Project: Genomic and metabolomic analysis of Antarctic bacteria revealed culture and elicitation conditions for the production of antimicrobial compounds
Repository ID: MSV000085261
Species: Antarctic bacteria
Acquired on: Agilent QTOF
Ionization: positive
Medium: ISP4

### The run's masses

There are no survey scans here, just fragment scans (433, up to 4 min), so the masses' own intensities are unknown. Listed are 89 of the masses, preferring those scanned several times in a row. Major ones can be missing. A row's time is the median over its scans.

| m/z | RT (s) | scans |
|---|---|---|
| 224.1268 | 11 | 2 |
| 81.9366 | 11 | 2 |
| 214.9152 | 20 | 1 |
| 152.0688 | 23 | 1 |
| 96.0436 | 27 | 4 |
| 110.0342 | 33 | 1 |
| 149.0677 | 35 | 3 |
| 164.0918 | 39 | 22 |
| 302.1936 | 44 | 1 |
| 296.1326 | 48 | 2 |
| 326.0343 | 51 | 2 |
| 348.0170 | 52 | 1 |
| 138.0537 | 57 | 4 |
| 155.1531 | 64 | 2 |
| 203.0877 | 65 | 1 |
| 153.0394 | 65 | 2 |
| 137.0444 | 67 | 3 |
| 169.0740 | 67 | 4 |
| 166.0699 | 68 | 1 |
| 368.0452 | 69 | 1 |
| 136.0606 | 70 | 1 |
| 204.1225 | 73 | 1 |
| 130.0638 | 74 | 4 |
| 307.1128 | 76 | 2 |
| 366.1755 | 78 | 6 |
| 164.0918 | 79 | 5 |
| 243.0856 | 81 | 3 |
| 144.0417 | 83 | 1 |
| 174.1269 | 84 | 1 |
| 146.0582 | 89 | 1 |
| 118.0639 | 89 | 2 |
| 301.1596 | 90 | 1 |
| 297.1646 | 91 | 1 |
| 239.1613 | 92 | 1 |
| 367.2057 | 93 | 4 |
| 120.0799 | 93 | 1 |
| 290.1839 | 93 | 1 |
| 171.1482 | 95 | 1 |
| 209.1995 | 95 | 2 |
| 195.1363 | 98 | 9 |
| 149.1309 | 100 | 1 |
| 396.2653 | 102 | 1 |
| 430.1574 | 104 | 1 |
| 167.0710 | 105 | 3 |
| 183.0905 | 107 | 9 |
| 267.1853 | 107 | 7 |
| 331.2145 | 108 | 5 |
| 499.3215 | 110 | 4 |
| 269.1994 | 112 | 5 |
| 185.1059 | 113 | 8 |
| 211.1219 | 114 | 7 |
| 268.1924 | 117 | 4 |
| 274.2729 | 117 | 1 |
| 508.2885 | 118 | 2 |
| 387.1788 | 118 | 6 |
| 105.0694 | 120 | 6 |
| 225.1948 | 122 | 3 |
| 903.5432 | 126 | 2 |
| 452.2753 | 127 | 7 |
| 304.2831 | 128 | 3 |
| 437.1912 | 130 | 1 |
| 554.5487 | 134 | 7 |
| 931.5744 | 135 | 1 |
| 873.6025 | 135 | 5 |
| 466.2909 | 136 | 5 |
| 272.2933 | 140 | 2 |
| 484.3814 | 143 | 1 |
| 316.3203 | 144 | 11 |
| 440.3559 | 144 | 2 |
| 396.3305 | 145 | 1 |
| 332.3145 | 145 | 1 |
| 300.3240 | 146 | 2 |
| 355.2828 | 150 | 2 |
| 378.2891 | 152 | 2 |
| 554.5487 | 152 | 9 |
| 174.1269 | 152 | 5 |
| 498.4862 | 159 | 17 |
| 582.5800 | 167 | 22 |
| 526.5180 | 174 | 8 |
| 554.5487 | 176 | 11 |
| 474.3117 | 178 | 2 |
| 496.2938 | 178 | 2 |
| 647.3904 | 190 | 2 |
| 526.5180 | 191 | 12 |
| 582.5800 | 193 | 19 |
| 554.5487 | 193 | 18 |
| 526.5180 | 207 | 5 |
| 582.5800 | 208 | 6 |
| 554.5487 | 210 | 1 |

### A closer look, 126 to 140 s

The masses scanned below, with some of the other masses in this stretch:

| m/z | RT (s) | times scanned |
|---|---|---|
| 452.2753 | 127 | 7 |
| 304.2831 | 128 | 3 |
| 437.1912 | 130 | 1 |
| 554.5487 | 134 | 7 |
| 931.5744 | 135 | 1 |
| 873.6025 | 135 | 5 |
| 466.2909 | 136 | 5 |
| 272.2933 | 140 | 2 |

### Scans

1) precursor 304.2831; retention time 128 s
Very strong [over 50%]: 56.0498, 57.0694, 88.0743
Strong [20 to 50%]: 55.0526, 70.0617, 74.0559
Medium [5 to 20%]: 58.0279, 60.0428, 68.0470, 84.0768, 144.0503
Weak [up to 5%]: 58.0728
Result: Ion C17H38NO3+, likely [M+H]+ of C17H37NO3; structure open. Confidence 0.75.
Structure candidates for C17H37NO3 [M+H]+, most likely first: 0.12 N,N-bis(2-hydroxyethyl)tridecan-1-amine oxide, CCCCCCCCCCCCC[N+]([O-])(CCO)CCO | 0.03 CCCCCCCCCCCC[N+]([O-])(CCO)CCCO (in silico) | 0.85 other
Annotated peaks: 88.0743 C4H10NO+ | 60.0428 C2H6NO+ | 58.0279 C2H4NO+ | 57.0694 C4H9+ | 56.0498 C3H6N+ | 55.0526 C4H7+

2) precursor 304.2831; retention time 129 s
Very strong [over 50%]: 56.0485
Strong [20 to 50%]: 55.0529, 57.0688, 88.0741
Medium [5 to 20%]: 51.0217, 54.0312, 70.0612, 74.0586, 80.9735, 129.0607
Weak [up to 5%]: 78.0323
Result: Ion C17H38NO3+, likely [M+H]+ of C17H37NO3; structure open. Confidence 0.75.
Structure candidates for C17H37NO3 [M+H]+, most likely first: 0.12 N,N-bis(2-hydroxyethyl)tridecan-1-amine oxide, CCCCCCCCCCCCC[N+]([O-])(CCO)CCO | 0.03 CCCCCCCCCCCC[N+]([O-])(CCO)CCCO (in silico) | 0.85 other
Annotated peaks: 88.0741 C4H10NO+ | 74.0586 C3H8NO+ | 57.0688 C4H9+ | 56.0485 C3H6N+ | 55.0529 C4H7+ | 51.0217 C4H3+

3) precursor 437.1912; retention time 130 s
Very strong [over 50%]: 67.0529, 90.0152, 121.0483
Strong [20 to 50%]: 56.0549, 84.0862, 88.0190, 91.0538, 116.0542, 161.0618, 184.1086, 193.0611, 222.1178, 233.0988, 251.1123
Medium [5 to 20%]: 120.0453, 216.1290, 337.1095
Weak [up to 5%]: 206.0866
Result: Tentative composition C24H30NaO6+. A better scan would help confirm this. Some main peaks are unassigned, so the spectrum may be mixed.

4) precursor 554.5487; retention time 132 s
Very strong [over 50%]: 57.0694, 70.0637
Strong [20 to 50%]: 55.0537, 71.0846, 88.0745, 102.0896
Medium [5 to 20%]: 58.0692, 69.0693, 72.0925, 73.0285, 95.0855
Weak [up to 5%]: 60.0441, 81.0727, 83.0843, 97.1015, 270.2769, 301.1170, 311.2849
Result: Tentative composition C35H72NO3+. Confidence 0.88.
Annotated peaks: 95.0855 C7H11+ | 73.0285 C3H5O2+ | 71.0846 C5H11+ | 69.0693 C5H9+ | 57.0694 C4H9+ | 55.0537 C4H7+

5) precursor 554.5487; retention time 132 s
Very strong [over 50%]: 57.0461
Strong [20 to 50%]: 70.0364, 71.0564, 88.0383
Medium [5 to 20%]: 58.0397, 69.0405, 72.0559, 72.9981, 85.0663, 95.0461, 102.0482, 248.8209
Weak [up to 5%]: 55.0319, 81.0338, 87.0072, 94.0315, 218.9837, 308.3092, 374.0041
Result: Tentative composition C35H72NO3+. A better scan would help confirm this. Some main peaks are unassigned, so the spectrum may be mixed.

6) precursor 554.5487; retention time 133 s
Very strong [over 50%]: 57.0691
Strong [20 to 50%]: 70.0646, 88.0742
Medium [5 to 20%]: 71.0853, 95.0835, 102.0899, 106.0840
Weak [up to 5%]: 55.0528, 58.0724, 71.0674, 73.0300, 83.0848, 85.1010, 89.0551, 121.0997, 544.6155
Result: Tentative composition C35H72NO3+. Confidence 0.88.
Annotated peaks: 71.0853 C5H11+ | 57.0691 C4H9+ | 55.0528 C4H7+

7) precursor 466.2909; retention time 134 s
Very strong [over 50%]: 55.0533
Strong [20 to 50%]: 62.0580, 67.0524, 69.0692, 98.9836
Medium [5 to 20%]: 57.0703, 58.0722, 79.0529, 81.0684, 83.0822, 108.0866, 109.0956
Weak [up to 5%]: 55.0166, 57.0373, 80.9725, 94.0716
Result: Tentative composition C22H45NO7P+. Confidence 0.83.
Annotated peaks: 98.9836 H4O4P+ | 81.0684 C6H9+ | 80.9725 H2O3P+ | 79.0529 C6H7+ | 69.0692 C5H9+ | 67.0524 C5H7+ | 57.0703 C4H9+ | 55.0533 C4H7+ | 55.0166 C3H3O+

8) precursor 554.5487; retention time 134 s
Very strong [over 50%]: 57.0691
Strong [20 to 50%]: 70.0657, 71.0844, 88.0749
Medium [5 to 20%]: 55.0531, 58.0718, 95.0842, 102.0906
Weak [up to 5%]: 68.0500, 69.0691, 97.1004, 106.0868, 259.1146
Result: Tentative composition C35H72NO3+. Confidence 0.88.
Annotated peaks: 97.1004 C7H13+ | 95.0842 C7H11+ | 71.0844 C5H11+ | 57.0691 C4H9+ | 55.0531 C4H7+

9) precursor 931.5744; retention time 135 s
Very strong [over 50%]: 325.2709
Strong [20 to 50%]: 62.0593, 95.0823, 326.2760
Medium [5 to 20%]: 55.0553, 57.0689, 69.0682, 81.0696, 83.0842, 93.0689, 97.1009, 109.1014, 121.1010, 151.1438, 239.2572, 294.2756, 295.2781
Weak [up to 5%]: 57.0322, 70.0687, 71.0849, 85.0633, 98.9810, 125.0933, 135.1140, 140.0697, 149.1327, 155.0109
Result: A weak lead: LPE 17:1, C22H44NO7P, [2M+H]+. Another ion of the same compound would help confirm this. Confidence 0.66.
Annotated peaks: 325.2709 C20H37O3+ | 294.2756 C19H36NO+ | 140.0697 C7H10NO2+ | 135.1140 C5H15N2O2+ | 121.1010 C9H13+ | 109.1014 C8H13+ | 97.1009 C7H13+ | 93.0689 C7H9+ | 85.0633 C5H9O+ | 83.0842 C6H11+ | 81.0696 C6H9+ | 69.0682 C5H9+ | 62.0593 C2H8NO+ | 57.0689 C4H9+ | 55.0553 C4H7+

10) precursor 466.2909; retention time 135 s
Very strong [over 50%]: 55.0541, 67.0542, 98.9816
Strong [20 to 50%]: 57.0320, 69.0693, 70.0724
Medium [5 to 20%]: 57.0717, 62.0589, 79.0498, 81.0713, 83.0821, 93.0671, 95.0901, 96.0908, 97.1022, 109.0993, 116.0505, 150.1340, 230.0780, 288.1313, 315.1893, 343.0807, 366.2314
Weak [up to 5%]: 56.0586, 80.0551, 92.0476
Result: Tentative composition C22H45NO7P+. Confidence 0.83.
Annotated peaks: 315.1893 C13H32O6P+ | 230.0780 C6H17NO6P+ | 116.0505 C8H6N+ | 109.0993 C8H13+ | 97.1022 C7H13+ | 69.0693 C5H9+ | 67.0542 C5H7+ | 62.0589 C2H8NO+ | 57.0320 C3H5O+ | 55.0541 C4H7+

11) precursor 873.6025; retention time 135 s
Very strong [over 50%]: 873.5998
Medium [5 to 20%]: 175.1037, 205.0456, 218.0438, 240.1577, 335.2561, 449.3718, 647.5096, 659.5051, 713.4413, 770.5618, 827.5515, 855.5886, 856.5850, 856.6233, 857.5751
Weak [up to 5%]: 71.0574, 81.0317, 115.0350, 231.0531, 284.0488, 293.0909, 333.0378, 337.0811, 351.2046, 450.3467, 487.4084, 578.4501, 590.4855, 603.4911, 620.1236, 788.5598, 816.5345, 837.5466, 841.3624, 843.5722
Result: Losses from the precursor: H2O to 855.5886. Formula: undetermined. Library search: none.

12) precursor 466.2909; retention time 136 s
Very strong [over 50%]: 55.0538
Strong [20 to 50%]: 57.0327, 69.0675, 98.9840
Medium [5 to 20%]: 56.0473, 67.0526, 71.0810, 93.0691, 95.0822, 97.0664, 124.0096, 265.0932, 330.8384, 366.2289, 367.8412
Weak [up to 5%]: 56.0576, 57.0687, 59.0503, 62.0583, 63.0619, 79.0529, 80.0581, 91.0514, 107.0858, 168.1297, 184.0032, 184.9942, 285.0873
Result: Tentative composition C22H45NO7P+. Confidence 0.83.
Annotated peaks: 107.0858 C8H11+ | 98.9840 H4O4P+ | 93.0691 C7H9+ | 79.0529 C6H7+ | 67.0526 C5H7+ | 62.0583 C2H8NO+ | 59.0503 C3H7O+ | 57.0687 C4H9+ | 57.0327 C3H5O+ | 55.0538 C4H7+

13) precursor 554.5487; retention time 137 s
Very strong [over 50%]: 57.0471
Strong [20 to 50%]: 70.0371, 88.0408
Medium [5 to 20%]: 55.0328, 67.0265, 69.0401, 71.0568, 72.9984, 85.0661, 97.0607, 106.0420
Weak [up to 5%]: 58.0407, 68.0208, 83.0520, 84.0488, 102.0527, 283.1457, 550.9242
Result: Tentative composition C35H72NO3+. A better scan would help confirm this. Some main peaks are unassigned, so the spectrum may be mixed.

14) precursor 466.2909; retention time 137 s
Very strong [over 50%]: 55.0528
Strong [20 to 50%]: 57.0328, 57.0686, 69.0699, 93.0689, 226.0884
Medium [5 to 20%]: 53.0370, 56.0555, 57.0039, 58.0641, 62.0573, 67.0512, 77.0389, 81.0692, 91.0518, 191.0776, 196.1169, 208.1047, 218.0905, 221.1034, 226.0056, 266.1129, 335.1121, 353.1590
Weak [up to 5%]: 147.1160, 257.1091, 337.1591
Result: Ion C22H45NO7P+, likely [M+H]+ of C22H44NO7P; structure open. A better scan would help confirm this. Confidence 0.78.
Annotated peaks: 266.1129 C10H21NO5P+ | 93.0689 C7H9+ | 81.0692 C6H9+ | 77.0389 C6H5+ | 69.0699 C5H9+ | 58.0641 C3H8N+ | 57.0686 C4H9+ | 57.0328 C3H5O+ | 55.0528 C4H7+ | 53.0370 C4H5+

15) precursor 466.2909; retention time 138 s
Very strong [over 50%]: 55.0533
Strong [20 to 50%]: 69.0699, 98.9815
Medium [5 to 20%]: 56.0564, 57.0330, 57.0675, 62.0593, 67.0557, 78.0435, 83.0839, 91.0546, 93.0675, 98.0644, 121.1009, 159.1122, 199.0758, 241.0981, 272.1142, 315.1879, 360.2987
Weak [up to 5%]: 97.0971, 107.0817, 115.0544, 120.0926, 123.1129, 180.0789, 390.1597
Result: Tentative composition C22H45NO7P+. Confidence 0.83. Class: Glycerophospholipids.
Annotated peaks: 199.0758 C13H11O2+ | 121.1009 C9H13+ | 91.0546 C7H7+ | 83.0839 C6H11+ | 69.0699 C5H9+ | 62.0593 C2H8NO+ | 57.0330 C3H5O+ | 55.0533 C4H7+

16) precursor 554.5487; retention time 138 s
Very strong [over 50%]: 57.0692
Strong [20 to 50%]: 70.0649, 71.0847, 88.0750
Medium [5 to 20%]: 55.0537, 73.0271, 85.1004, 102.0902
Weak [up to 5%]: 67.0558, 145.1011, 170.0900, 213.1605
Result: Tentative composition C35H72NO3+. Confidence 0.88.
Annotated peaks: 85.1004 C6H13+ | 73.0271 C3H5O2+ | 71.0847 C5H11+ | 57.0692 C4H9+ | 55.0537 C4H7+

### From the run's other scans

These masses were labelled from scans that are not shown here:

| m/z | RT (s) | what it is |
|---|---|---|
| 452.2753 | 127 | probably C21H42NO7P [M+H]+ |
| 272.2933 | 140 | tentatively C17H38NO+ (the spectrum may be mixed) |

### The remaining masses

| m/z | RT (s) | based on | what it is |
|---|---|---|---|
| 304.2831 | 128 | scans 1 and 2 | probably C17H37NO3 [M+H]+ |
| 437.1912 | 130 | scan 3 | tentatively C24H30NaO6+ (the spectrum may be mixed) |
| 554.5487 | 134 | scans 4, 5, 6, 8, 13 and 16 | tentatively C35H72NO3+ |
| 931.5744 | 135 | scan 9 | tentatively LPE 17:1, C22H44NO7P [2M+H]+ |
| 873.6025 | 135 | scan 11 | unlabelled |
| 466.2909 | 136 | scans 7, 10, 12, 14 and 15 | probably C22H44NO7P [M+H]+ |